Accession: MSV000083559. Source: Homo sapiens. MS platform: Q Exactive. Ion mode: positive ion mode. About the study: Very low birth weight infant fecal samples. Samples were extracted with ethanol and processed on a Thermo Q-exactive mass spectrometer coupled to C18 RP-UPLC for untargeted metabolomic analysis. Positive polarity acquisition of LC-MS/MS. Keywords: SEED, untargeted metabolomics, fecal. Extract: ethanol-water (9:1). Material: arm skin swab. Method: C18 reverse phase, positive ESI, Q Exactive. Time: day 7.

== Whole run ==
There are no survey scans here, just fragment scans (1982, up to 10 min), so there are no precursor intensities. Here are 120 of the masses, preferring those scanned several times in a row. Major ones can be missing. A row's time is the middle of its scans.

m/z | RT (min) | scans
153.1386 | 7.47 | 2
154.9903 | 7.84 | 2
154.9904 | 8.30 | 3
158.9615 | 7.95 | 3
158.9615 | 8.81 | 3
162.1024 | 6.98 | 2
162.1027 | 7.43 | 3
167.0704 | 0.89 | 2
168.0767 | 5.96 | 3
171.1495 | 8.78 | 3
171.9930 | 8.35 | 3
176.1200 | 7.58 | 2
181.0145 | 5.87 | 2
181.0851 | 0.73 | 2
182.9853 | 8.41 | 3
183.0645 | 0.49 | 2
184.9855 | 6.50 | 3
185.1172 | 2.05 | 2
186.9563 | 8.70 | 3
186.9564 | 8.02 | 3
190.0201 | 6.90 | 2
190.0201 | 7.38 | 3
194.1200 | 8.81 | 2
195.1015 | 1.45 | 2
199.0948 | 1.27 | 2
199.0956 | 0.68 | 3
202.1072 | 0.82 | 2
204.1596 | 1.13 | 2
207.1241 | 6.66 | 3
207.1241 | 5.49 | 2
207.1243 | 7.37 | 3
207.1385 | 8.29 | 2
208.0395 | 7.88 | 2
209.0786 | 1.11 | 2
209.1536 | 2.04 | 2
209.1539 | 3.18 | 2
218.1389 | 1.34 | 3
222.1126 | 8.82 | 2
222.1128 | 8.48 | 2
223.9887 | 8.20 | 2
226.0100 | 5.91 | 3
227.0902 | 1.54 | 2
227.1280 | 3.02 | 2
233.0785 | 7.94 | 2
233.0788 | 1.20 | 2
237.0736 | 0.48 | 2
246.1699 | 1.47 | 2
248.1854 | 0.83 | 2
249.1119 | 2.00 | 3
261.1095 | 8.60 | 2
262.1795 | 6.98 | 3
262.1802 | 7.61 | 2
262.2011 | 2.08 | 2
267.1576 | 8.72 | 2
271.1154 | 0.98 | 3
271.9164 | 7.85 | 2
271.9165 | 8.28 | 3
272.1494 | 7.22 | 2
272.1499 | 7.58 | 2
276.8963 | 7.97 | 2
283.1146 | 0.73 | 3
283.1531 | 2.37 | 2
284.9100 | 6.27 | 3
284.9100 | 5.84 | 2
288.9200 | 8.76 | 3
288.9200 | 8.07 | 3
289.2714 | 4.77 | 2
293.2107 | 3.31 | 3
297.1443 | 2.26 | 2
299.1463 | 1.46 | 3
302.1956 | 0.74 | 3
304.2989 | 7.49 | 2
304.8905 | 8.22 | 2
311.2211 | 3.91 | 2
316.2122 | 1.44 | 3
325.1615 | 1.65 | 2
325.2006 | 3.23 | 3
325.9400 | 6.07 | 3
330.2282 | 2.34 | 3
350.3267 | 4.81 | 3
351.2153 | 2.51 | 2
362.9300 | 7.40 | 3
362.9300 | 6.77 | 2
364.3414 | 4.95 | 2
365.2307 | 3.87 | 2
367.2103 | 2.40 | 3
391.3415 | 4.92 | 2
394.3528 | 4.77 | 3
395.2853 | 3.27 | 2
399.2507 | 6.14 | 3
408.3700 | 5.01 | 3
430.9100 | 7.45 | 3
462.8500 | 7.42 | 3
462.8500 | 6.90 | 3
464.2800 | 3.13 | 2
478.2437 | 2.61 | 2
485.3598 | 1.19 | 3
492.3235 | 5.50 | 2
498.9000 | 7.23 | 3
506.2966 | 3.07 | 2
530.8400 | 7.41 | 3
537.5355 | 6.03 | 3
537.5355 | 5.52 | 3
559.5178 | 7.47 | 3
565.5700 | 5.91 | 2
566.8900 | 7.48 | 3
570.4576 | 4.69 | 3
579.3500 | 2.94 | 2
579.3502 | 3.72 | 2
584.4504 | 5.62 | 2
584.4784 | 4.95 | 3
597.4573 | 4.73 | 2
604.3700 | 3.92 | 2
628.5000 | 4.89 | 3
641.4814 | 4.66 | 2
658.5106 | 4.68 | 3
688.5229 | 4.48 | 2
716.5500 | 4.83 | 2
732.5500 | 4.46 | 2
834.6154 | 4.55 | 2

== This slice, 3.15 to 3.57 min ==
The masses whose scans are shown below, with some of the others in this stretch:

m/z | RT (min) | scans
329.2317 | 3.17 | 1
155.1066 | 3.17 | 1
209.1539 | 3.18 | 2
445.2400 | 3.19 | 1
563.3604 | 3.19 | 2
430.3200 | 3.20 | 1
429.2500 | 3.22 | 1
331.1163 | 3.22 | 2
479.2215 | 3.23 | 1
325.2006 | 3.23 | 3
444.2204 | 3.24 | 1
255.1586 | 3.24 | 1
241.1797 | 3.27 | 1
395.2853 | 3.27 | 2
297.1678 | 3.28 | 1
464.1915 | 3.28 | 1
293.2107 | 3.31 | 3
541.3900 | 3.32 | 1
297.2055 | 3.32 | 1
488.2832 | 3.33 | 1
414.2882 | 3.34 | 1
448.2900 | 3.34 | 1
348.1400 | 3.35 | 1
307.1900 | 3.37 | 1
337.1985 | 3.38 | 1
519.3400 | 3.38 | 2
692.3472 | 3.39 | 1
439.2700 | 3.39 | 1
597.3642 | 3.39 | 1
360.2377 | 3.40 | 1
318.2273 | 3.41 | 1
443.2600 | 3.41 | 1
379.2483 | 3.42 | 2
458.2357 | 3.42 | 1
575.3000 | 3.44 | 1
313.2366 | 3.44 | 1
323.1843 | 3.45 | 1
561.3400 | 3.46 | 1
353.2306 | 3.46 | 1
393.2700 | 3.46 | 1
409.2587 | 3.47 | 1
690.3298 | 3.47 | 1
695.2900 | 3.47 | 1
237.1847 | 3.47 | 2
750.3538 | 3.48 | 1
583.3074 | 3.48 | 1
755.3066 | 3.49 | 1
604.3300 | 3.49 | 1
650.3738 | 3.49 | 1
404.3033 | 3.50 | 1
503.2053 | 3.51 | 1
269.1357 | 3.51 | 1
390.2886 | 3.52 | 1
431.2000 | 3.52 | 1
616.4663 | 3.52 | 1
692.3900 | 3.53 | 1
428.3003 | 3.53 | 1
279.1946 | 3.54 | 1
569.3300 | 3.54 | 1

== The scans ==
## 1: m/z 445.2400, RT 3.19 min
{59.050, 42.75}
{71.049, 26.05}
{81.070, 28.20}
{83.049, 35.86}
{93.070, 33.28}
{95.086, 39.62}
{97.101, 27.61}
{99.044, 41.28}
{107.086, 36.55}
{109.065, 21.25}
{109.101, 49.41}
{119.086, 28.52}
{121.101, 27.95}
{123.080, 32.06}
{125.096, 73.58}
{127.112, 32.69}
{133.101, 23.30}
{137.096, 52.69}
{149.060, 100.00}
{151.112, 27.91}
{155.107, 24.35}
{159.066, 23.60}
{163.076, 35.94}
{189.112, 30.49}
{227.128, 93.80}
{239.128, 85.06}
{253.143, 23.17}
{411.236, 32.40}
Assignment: Composition C22H37O9+; not identified further.
Annotated peaks: 253.143 C14H21O4+; 239.128 C13H19O4+; 227.128 C12H19O4+; 189.112 C9H17O4+; 163.076 C10H11O2+; 159.066 C7H11O4+; 155.107 C9H15O2+; 151.112 C10H15O+; 149.060 C9H9O2+; 137.096 C9H13O+; 133.101 C10H13+; 127.112 C8H15O+; 125.096 C8H13O+; 123.080 C8H11O+; 121.101 C9H13+; 119.086 C9H11+; 109.101 C8H13+; 109.065 C7H9O+; 107.086 C8H11+; 99.044 C5H7O2+; 97.101 C7H13+; 95.086 C7H11+; 93.070 C7H9+; 83.049 C5H7O+; 81.070 C6H9+; 71.049 C4H7O+; 59.050 C3H7O+

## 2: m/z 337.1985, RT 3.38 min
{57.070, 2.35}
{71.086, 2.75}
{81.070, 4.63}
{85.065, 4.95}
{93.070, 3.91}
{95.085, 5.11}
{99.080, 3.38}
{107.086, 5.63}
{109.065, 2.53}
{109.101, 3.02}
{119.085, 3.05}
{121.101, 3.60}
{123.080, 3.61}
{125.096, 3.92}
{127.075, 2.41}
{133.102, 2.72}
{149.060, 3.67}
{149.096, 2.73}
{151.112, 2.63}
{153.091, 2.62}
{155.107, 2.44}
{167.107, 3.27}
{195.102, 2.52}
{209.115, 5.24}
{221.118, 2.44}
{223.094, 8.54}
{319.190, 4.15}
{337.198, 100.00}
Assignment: Composition C17H30NaO5+; not identified further. This ion alone may not settle the call.
Annotated peaks: 337.198 C17H30NaO5+ (precursor); 223.094 C10H16NaO4+; 209.115 C10H18NaO3+; 195.102 C11H15O3+; 167.107 C10H15O2+; 155.107 C9H15O2+; 153.091 C9H13O2+; 151.112 C10H15O+; 149.096 C10H13O+; 149.060 C9H9O2+; 133.102 C10H13+; 127.075 C7H11O2+; 125.096 C8H13O+; 123.080 C8H11O+; 121.101 C9H13+; 119.085 C9H11+; 109.101 C8H13+; 109.065 C7H9O+; 107.086 C8H11+; 99.080 C6H11O+; 95.085 C7H11+; 93.070 C7H9+; 85.065 C5H9O+; 81.070 C6H9+; 71.086 C5H11+; 57.070 C4H9+

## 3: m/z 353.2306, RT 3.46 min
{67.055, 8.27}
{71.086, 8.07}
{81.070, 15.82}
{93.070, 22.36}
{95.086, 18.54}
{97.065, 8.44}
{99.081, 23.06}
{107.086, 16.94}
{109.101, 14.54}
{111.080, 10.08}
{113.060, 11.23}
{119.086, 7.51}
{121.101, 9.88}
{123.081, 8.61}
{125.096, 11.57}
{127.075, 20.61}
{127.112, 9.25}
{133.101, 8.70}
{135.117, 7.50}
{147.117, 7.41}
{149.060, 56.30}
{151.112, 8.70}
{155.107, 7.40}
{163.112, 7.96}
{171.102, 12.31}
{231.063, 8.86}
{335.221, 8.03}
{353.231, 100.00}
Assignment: Ion formula probably C18H34NaO5+.
Annotated peaks: 353.231 C18H34NaO5+ (precursor); 171.102 C9H15O3+; 163.112 C11H15O+; 155.107 C9H15O2+; 151.112 C10H15O+; 149.060 C9H9O2+; 147.117 C11H15+; 135.117 C10H15+; 133.101 C10H13+; 127.112 C8H15O+; 127.075 C7H11O2+; 125.096 C8H13O+; 123.081 C8H11O+; 121.101 C9H13+; 119.086 C9H11+; 113.060 C6H9O2+; 111.080 C7H11O+; 109.101 C8H13+; 107.086 C8H11+; 99.081 C6H11O+; 97.065 C6H9O+; 95.086 C7H11+; 93.070 C7H9+; 81.070 C6H9+; 71.086 C5H11+; 67.055 C5H7+

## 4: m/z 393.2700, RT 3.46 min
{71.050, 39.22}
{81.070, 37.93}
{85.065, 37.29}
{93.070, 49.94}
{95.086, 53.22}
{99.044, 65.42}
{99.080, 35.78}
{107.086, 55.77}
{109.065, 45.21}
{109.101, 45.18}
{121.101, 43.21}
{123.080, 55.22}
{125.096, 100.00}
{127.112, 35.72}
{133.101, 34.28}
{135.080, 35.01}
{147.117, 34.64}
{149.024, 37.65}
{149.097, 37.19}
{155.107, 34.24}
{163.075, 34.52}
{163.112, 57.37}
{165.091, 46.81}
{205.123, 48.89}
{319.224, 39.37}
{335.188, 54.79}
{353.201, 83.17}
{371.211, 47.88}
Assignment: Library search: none. No formula scored well. By mass alone: 163.112 C11H15O+, 155.107 C9H15O2+, 149.097 C10H13O+, 147.117 C11H15+, 135.080 C9H11O+, 133.101 C10H13+, 125.096 C8H13O+, 123.080 C8H11O+, 121.101 C9H13+, 109.101 C8H13+, 109.065 C7H9O+, 107.086 C8H11+, 99.080 C6H11O+, 99.044 C5H7O2+, 95.086 C7H11+, 93.070 C7H9+, 85.065 C5H9O+, 81.070 C6H9+, 71.050 C4H7O+.

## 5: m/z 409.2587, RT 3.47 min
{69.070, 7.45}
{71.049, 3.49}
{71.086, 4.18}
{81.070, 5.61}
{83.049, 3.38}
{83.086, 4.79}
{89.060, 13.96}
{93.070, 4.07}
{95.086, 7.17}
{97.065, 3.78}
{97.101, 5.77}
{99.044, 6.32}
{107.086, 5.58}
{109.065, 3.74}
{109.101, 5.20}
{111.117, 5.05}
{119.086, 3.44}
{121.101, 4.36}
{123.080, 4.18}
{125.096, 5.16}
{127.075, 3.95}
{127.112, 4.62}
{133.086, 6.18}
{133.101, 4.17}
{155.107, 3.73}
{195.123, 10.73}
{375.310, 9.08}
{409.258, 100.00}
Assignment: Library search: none. No formula scored well. By mass alone: 155.107 C9H15O2+, 133.101 C10H13+, 133.086 C6H13O3+, 125.096 C8H13O+, 123.080 C8H11O+, 121.101 C9H13+, 119.086 C9H11+, 111.117 C8H15+, 109.101 C8H13+, 109.065 C7H9O+, 107.086 C8H11+, 99.044 C5H7O2+, 97.101 C7H13+, 97.065 C6H9O+, 95.086 C7H11+, 93.070 C7H9+, 89.060 C4H9O2+, 83.086 C6H11+, 83.049 C5H7O+, 81.070 C6H9+, 71.086 C5H11+, 71.049 C4H7O+, 69.070 C5H9+. Commonly read as 133.086 (polyethylene glycol unit), 89.060 (polyethylene glycol unit), though other structures fit.

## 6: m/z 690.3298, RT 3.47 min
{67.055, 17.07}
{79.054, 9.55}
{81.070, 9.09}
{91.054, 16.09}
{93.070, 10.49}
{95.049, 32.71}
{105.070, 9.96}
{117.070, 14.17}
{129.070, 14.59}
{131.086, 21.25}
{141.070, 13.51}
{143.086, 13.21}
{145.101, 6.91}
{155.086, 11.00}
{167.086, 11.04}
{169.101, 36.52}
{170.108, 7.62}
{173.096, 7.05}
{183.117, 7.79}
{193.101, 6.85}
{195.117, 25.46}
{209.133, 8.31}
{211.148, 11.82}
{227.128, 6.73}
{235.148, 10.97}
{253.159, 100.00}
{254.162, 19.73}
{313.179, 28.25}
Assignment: Ion C32H52NO15+, likely [M+NH4]+ of C32H48O15; structure open.
Annotated peaks: 313.179 C20H25O3+; 253.159 C18H21O+; 235.148 C18H19+; 227.128 C12H19O4+; 211.148 C16H19+; 209.133 C16H17+; 195.117 C15H15+; 193.101 C15H13+; 183.117 C14H15+; 173.096 C12H13O+; 169.101 C13H13+; 167.086 C13H11+; 155.086 C12H11+; 145.101 C11H13+; 143.086 C11H11+; 141.070 C11H9+; 131.086 C10H11+; 129.070 C10H9+; 117.070 C9H9+; 105.070 C8H9+; 95.049 C6H7O+; 93.070 C7H9+; 91.054 C7H7+; 81.070 C6H9+; 79.054 C6H7+; 67.055 C5H7+

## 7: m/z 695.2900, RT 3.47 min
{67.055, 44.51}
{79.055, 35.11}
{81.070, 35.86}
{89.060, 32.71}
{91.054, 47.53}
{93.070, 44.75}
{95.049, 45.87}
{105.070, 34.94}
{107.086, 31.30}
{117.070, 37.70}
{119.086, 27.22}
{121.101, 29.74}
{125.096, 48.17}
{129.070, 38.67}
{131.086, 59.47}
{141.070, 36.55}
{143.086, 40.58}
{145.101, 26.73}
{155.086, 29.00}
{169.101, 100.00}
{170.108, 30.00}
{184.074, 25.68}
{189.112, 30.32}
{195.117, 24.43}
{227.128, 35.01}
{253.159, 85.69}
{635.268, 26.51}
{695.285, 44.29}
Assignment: Ion C32H48NaO15+, likely [M+Na]+ of C32H48O15; structure open. This ion alone may not settle the call.
Annotated peaks: 695.285 C32H48NaO15+ (precursor); 635.268 C30H44NaO13+; 253.159 C18H21O+; 227.128 C12H19O4+; 195.117 C15H15+; 189.112 C9H17O4+; 169.101 C13H13+; 155.086 C12H11+; 145.101 C11H13+; 143.086 C11H11+; 141.070 C11H9+; 131.086 C10H11+; 129.070 C10H9+; 125.096 C8H13O+; 121.101 C9H13+; 119.086 C9H11+; 117.070 C9H9+; 107.086 C8H11+; 105.070 C8H9+; 95.049 C6H7O+; 93.070 C7H9+; 91.054 C7H7+; 89.060 C4H9O2+; 81.070 C6H9+; 79.055 C6H7+; 67.055 C5H7+

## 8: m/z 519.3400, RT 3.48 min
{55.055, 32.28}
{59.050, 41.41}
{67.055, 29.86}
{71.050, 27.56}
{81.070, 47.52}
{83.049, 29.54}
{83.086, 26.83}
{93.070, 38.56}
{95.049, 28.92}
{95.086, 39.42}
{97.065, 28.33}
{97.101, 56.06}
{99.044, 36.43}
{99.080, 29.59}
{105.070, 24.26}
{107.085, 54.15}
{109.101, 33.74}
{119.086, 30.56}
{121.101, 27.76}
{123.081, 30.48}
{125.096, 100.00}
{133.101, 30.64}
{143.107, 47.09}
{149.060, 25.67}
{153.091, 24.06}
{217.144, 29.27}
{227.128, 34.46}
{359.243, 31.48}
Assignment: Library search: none. No formula scored well. By mass alone: 143.107 C8H15O2+, 133.101 C10H13+, 125.096 C8H13O+, 123.081 C8H11O+, 121.101 C9H13+, 119.086 C9H11+, 109.101 C8H13+, 107.085 C8H11+, 105.070 C8H9+, 99.080 C6H11O+, 99.044 C5H7O2+, 97.101 C7H13+, 95.086 C7H11+, 95.049 C6H7O+, 93.070 C7H9+, 83.086 C6H11+, 83.049 C5H7O+, 81.070 C6H9+, 71.050 C4H7O+, 67.055 C5H7+, 59.050 C3H7O+, 55.055 C4H7+.

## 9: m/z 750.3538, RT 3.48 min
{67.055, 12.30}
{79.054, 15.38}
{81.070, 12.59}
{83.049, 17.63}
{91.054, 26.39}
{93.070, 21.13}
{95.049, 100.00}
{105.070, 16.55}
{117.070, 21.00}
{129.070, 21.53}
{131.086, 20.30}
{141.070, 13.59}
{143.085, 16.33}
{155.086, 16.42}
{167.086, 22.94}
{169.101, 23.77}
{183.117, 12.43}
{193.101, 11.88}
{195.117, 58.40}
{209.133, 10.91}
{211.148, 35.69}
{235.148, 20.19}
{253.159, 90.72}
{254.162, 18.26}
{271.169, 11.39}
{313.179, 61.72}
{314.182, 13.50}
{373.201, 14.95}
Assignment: Ion C34H56NO17+, likely [M+NH4]+ of C34H52O17; structure open.
Annotated peaks: 373.201 C22H29O5+; 313.179 C20H25O3+; 271.169 C18H23O2+; 253.159 C18H21O+; 235.148 C18H19+; 211.148 C16H19+; 209.133 C16H17+; 195.117 C15H15+; 193.101 C15H13+; 183.117 C14H15+; 169.101 C13H13+; 167.086 C13H11+; 155.086 C12H11+; 143.085 C11H11+; 141.070 C11H9+; 131.086 C10H11+; 129.070 C10H9+; 117.070 C9H9+; 105.070 C8H9+; 95.049 C6H7O+; 93.070 C7H9+; 91.054 C7H7+; 83.049 C5H7O+; 81.070 C6H9+; 79.054 C6H7+; 67.055 C5H7+

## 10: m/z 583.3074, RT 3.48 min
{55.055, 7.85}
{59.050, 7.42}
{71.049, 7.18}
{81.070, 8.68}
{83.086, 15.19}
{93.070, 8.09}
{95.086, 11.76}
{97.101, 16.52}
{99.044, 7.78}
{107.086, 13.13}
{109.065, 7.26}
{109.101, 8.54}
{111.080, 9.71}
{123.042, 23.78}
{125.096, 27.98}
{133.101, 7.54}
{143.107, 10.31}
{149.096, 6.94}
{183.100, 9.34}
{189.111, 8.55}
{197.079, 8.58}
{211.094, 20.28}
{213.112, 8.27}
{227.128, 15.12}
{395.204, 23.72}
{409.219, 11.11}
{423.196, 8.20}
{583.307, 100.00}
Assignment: Ion formula probably C28H48NaO11+.
Annotated peaks: 583.307 C28H48NaO11+ (precursor); 409.219 C20H34NaO7+; 395.204 C19H32NaO7+; 227.128 C12H19O4+; 213.112 C11H17O4+; 211.094 C9H16NaO4+; 197.079 C8H14NaO4+; 189.111 C9H17O4+; 149.096 C10H13O+; 143.107 C8H15O2+; 133.101 C10H13+; 125.096 C8H13O+; 123.042 C5H8NaO2+; 111.080 C7H11O+; 109.101 C8H13+; 109.065 C7H9O+; 107.086 C8H11+; 99.044 C5H7O2+; 97.101 C7H13+; 95.086 C7H11+; 93.070 C7H9+; 83.086 C6H11+; 81.070 C6H9+; 71.049 C4H7O+; 59.050 C3H7O+; 55.055 C4H7+

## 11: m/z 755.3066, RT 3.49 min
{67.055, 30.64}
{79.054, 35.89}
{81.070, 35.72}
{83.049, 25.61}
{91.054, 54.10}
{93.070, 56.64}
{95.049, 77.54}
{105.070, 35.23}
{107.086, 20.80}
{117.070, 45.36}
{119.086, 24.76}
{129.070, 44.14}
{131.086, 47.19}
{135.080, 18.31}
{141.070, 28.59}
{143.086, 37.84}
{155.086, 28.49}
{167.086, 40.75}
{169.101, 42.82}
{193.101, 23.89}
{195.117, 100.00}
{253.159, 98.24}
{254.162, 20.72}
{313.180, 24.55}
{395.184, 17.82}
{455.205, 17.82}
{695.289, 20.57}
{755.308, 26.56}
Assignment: Elutes with scan 9, and the two masses fit one molecule, C34H52O17, as [M+NH4]+ there and [M+Na]+ here. The ion is then C34H52NaO17+.
Annotated peaks: 755.308 C34H52NaO17+ (precursor); 695.289 C32H48NaO15+; 455.205 C24H32NaO7+; 313.180 C20H25O3+; 253.159 C18H21O+; 195.117 C15H15+; 193.101 C15H13+; 169.101 C13H13+; 167.086 C13H11+; 155.086 C12H11+; 143.086 C11H11+; 141.070 C11H9+; 135.080 C9H11O+; 131.086 C10H11+; 129.070 C10H9+; 119.086 C9H11+; 117.070 C9H9+; 107.086 C8H11+; 105.070 C8H9+; 95.049 C6H7O+; 93.070 C7H9+; 91.054 C7H7+; 83.049 C5H7O+; 81.070 C6H9+; 79.054 C6H7+; 67.055 C5H7+

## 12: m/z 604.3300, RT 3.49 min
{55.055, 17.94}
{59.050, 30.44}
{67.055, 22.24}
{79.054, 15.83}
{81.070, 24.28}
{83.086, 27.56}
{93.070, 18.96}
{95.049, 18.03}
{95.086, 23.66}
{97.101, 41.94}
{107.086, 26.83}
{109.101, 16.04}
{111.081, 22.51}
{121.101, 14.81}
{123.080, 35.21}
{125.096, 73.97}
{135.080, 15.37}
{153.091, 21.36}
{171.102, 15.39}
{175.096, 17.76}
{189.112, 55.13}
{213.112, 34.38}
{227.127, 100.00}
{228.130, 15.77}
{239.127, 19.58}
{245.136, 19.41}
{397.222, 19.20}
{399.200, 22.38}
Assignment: Ion C29H50NO12+, likely [M+NH4]+ of C29H46O12; structure open. This scan alone may not settle the call.
Annotated peaks: 399.200 C20H31O8+; 397.222 C21H33O7+; 239.127 C13H19O4+; 213.112 C11H17O4+; 189.112 C9H17O4+; 175.096 C8H15O4+; 171.102 C9H15O3+; 153.091 C9H13O2+; 135.080 C9H11O+; 125.096 C8H13O+; 123.080 C8H11O+; 121.101 C9H13+; 111.081 C7H11O+; 109.101 C8H13+; 107.086 C8H11+; 97.101 C7H13+; 95.086 C7H11+; 95.049 C6H7O+; 93.070 C7H9+; 83.086 C6H11+; 81.070 C6H9+; 79.054 C6H7+; 67.055 C5H7+; 59.050 C3H7O+; 55.055 C4H7+

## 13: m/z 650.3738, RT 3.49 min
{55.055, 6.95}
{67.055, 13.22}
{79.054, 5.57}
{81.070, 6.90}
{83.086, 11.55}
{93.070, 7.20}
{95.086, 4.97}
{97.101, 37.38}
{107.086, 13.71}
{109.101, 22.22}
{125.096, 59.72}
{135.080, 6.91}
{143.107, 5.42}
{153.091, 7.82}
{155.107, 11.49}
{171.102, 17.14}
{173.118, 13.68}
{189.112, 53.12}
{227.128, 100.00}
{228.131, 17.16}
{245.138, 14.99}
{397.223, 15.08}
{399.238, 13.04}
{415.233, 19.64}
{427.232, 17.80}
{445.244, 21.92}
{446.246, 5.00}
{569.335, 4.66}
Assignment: Ion formula probably C31H56NO13+.
Annotated peaks: 445.244 C22H37O9+; 427.232 C22H35O8+; 415.233 C21H35O8+; 399.238 C21H35O7+; 397.223 C21H33O7+; 245.138 C12H21O5+; 227.128 C12H19O4+; 189.112 C9H17O4+; 173.118 C9H17O3+; 171.102 C9H15O3+; 155.107 C9H15O2+; 153.091 C9H13O2+; 143.107 C8H15O2+; 135.080 C9H11O+; 125.096 C8H13O+; 109.101 C8H13+; 107.086 C8H11+; 97.101 C7H13+; 95.086 C7H11+; 93.070 C7H9+; 83.086 C6H11+; 81.070 C6H9+; 79.054 C6H7+; 67.055 C5H7+; 55.055 C4H7+

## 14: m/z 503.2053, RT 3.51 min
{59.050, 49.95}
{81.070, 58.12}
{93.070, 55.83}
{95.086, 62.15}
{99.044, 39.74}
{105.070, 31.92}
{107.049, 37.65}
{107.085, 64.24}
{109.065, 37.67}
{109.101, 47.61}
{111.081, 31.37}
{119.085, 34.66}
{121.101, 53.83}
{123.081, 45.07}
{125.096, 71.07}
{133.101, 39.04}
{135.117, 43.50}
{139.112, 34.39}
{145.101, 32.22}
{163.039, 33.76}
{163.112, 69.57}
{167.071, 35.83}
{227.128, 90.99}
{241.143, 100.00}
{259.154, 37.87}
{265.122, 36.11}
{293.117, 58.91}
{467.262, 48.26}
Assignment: Ion formula probably C30H31O7+. This scan alone may not settle the call.
Annotated peaks: 293.117 C19H17O3+; 265.122 C18H17O2+; 241.143 C13H21O4+; 227.128 C12H19O4+; 167.071 C9H11O3+; 163.112 C11H15O+; 163.039 C9H7O3+; 145.101 C11H13+; 139.112 C9H15O+; 135.117 C10H15+; 133.101 C10H13+; 125.096 C8H13O+; 123.081 C8H11O+; 121.101 C9H13+; 119.085 C9H11+; 111.081 C7H11O+; 109.101 C8H13+; 109.065 C7H9O+; 107.085 C8H11+; 107.049 C7H7O+; 105.070 C8H9+; 99.044 C5H7O2+; 95.086 C7H11+; 93.070 C7H9+; 81.070 C6H9+; 59.050 C3H7O+

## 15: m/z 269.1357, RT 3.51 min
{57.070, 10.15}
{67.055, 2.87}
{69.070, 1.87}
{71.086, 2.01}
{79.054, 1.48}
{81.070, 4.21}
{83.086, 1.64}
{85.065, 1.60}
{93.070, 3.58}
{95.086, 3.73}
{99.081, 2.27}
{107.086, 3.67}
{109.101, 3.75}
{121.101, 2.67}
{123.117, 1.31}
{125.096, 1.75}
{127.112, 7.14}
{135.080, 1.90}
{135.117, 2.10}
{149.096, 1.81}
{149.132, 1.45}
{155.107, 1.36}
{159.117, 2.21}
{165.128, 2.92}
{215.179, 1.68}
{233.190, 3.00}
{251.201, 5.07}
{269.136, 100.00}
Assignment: Ion formula probably C12H22NaO5+.
Annotated peaks: 269.136 C12H22NaO5+ (precursor); 165.128 C11H17O+; 155.107 C9H15O2+; 149.132 C11H17+; 149.096 C10H13O+; 135.117 C10H15+; 135.080 C9H11O+; 127.112 C8H15O+; 125.096 C8H13O+; 123.117 C9H15+; 121.101 C9H13+; 109.101 C8H13+; 107.086 C8H11+; 99.081 C6H11O+; 95.086 C7H11+; 93.070 C7H9+; 85.065 C5H9O+; 83.086 C6H11+; 81.070 C6H9+; 79.054 C6H7+; 71.086 C5H11+; 69.070 C5H9+; 67.055 C5H7+; 57.070 C4H9+

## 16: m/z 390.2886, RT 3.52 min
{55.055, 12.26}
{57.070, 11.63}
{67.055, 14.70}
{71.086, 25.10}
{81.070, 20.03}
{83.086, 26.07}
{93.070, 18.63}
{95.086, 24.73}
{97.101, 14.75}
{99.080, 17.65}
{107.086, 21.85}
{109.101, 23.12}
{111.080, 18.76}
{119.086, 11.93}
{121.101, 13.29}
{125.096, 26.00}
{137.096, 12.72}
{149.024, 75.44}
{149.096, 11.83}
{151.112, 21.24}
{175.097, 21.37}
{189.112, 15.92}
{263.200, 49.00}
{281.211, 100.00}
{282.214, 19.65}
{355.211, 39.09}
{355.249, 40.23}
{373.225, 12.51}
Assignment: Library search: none. No formula scored well. By mass alone: 151.112 C10H15O+, 137.096 C9H13O+, 125.096 C8H13O+, 121.101 C9H13+, 119.086 C9H11+, 111.080 C7H11O+, 109.101 C8H13+, 107.086 C8H11+, 99.080 C6H11O+, 97.101 C7H13+, 95.086 C7H11+, 93.070 C7H9+, 83.086 C6H11+, 81.070 C6H9+, 71.086 C5H11+, 67.055 C5H7+, 57.070 C4H9+, 55.055 C4H7+.

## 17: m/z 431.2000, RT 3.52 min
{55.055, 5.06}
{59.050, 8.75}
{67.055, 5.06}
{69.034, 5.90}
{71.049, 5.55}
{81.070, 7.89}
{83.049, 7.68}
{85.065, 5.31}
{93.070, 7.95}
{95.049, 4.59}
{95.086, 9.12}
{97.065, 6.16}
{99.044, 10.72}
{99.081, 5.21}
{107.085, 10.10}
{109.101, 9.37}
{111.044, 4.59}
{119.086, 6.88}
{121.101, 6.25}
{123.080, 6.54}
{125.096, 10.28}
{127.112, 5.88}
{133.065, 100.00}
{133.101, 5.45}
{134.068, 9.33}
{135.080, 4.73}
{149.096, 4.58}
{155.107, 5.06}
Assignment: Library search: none. Candidate ion formulas, none certain: C31H27O2+ 0.50; C23H31N2O4S+ 0.49. If C31H27O2+: assigned ions: 155.107 C9H15O2+, 149.096 C10H13O+, 135.080 C9H11O+, 133.101 C10H13+, 133.065 C9H9O+, 127.112 C8H15O+, 125.096 C8H13O+, 123.080 C8H11O+, 121.101 C9H13+, 119.086 C9H11+, 111.044 C6H7O2+, 109.101 C8H13+, 107.085 C8H11+, 99.081 C6H11O+, 99.044 C5H7O2+, 97.065 C6H9O+, 95.086 C7H11+, 95.049 C6H7O+, 93.070 C7H9+, 85.065 C5H9O+, 83.049 C5H7O+, 81.070 C6H9+, 71.049 C4H7O+, 69.034 C4H5O+, 67.055 C5H7+, 59.050 C3H7O+, 55.055 C4H7+.

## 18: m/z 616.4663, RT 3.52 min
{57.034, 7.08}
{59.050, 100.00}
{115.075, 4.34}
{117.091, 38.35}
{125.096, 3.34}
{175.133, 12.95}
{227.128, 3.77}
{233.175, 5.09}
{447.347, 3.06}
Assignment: [M+NH4]+ of C30H62O11, probably PPG (10), CC(O)COC(C)COC(C)COC(C)COC(C)COC(C)COC(C)COC(C)COC(C)COC(C)CO.
Annotated peaks: 233.175 C12H25O4+; 175.133 C9H19O3+; 117.091 C6H13O2+; 115.075 C6H11O2+; 59.050 C3H7O+; 57.034 C3H5O+
Candidates for C30H62O11 [M+NH4]+, with the chance of each: PPG (10), CC(O)COC(C)COC(C)COC(C)COC(C)COC(C)COC(C)COC(C)COC(C)COC(C)CO 80%; CC(O)COC(C)COC(C)COC(C)COC(C)COCC(C)OCC(C)OCC(C)OCC(C)OCC(C)O 6%; other 14%

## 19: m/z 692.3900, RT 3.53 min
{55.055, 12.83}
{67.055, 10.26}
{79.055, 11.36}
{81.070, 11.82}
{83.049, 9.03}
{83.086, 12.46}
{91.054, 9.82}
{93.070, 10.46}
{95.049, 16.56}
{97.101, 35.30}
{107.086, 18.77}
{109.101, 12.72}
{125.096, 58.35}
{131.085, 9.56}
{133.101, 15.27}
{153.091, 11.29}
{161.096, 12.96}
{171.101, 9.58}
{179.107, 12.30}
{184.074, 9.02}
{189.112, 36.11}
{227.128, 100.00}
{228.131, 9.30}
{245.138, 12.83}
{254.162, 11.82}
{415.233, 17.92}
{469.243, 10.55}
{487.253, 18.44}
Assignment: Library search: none. No formula scored well. By mass alone: 133.101 C10H13+, 131.085 C10H11+, 125.096 C8H13O+, 109.101 C8H13+, 107.086 C8H11+, 97.101 C7H13+, 95.049 C6H7O+, 93.070 C7H9+, 91.054 C7H7+, 83.086 C6H11+, 83.049 C5H7O+, 81.070 C6H9+, 79.055 C6H7+, 67.055 C5H7+, 55.055 C4H7+.

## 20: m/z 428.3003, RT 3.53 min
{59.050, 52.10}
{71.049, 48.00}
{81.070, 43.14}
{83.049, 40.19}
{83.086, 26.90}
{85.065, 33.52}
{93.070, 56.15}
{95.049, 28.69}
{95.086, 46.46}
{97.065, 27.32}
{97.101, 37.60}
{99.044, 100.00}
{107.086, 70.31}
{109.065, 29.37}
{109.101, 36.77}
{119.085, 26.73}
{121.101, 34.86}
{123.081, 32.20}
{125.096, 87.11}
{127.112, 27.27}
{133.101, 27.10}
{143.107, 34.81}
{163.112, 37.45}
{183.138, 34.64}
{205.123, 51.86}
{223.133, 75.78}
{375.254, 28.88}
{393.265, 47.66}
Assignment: Ion C23H42NO6+, likely [M+NH4]+ of C23H38O6; structure open.
Annotated peaks: 393.265 C23H37O5+; 375.254 C23H35O4+; 223.133 C13H19O3+; 205.123 C13H17O2+; 183.138 C11H19O2+; 163.112 C11H15O+; 143.107 C8H15O2+; 133.101 C10H13+; 127.112 C8H15O+; 125.096 C8H13O+; 123.081 C8H11O+; 121.101 C9H13+; 119.085 C9H11+; 109.101 C8H13+; 109.065 C7H9O+; 107.086 C8H11+; 99.044 C5H7O2+; 97.101 C7H13+; 97.065 C6H9O+; 95.086 C7H11+; 95.049 C6H7O+; 93.070 C7H9+; 85.065 C5H9O+; 83.086 C6H11+; 83.049 C5H7O+; 81.070 C6H9+; 71.049 C4H7O+; 59.050 C3H7O+

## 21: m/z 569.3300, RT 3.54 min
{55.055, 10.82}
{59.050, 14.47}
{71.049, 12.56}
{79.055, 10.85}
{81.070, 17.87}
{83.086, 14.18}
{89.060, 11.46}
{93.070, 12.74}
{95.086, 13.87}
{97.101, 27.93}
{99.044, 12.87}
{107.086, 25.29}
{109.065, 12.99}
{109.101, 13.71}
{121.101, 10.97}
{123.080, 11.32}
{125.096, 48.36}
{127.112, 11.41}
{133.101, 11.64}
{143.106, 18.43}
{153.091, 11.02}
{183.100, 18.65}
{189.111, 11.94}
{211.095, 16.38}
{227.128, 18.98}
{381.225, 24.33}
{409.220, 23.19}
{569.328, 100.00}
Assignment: Ion C28H50NaO10+, likely [M+Na]+ of C28H50O10; structure open. This ion alone may not settle the call.
Annotated peaks: 569.328 C28H50NaO10+ (precursor); 409.220 C20H34NaO7+; 381.225 C19H34NaO6+; 227.128 C12H19O4+; 211.095 C9H16NaO4+; 183.100 C8H16NaO3+; 153.091 C9H13O2+; 143.106 C8H15O2+; 133.101 C10H13+; 127.112 C8H15O+; 125.096 C8H13O+; 123.080 C8H11O+; 121.101 C9H13+; 109.101 C8H13+; 109.065 C7H9O+; 107.086 C8H11+; 99.044 C5H7O2+; 97.101 C7H13+; 95.086 C7H11+; 93.070 C7H9+; 89.060 C4H9O2+; 83.086 C6H11+; 81.070 C6H9+; 79.055 C6H7+; 71.049 C4H7O+; 59.050 C3H7O+; 55.055 C4H7+

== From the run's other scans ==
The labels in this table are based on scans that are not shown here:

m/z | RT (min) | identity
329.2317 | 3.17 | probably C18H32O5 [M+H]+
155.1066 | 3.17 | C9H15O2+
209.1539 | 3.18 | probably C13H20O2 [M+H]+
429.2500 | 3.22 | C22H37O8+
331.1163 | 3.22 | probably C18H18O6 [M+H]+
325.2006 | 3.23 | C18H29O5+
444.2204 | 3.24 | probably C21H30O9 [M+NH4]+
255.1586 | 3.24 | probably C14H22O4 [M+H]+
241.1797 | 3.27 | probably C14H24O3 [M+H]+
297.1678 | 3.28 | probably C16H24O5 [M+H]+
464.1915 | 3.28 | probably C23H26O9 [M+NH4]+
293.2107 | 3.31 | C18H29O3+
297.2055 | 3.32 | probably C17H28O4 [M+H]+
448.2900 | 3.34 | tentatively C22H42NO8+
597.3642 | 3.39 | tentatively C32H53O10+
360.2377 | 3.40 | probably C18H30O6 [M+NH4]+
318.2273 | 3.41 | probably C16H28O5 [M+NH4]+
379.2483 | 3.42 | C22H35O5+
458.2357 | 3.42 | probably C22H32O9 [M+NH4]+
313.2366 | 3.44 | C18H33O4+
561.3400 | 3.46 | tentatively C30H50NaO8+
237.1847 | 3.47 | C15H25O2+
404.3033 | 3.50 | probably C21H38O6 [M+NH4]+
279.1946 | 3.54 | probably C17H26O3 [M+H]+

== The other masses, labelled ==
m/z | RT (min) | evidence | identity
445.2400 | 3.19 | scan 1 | C22H37O9+
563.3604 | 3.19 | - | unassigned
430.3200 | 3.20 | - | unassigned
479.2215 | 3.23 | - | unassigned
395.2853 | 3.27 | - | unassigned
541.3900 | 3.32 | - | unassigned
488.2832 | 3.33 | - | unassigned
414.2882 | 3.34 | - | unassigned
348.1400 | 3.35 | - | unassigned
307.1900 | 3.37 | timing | probably [M+H-2H2O]+ of the molecule that gives 360.2377 (C18H30O6)
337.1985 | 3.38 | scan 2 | probably C17H30NaO5+
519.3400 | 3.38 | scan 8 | unassigned
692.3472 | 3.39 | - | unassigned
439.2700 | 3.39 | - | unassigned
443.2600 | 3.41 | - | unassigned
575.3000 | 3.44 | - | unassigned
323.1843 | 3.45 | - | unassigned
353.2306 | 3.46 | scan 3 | tentatively C18H34NaO5+
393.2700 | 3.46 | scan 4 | unassigned
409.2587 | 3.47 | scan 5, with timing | probably [M+Na]+ of the molecule that gives 404.3033 (C21H38O6)
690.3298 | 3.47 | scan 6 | probably C32H48O15 [M+NH4]+
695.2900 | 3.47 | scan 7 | probably C32H48O15 [M+Na]+
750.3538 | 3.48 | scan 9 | probably C34H52O17 [M+NH4]+
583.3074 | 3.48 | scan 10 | tentatively C28H48NaO11+
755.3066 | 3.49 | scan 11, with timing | probably [M+Na]+ of the molecule that gives 750.3538 (C34H52O17)
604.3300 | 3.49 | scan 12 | probably C29H46O12 [M+NH4]+
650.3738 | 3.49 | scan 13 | tentatively C31H56NO13+
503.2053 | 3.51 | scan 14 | tentatively C30H31O7+
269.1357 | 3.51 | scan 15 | tentatively C12H22NaO5+
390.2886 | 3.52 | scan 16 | unassigned
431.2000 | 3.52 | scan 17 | unassigned
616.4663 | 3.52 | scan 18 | likely PPG (10), C30H62O11 [M+NH4]+, usually a lab contaminant
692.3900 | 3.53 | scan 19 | unassigned
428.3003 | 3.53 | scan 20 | probably C23H38O6 [M+NH4]+
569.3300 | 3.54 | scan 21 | probably C28H50O10 [M+Na]+

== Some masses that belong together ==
- At 3.40 min, 2 masses probably come from one molecule, C18H30O6: 360.2377 [M+NH4]+ and 307.1900 [M+H-2H2O]+.
- At 3.48 min, 2 masses probably come from one molecule, C34H52O17: 750.3538 [M+NH4]+ and 755.3066 [M+Na]+.
- At 3.50 min, 2 masses probably come from one molecule, C21H38O6: 404.3033 [M+NH4]+ and 409.2587 [M+Na]+.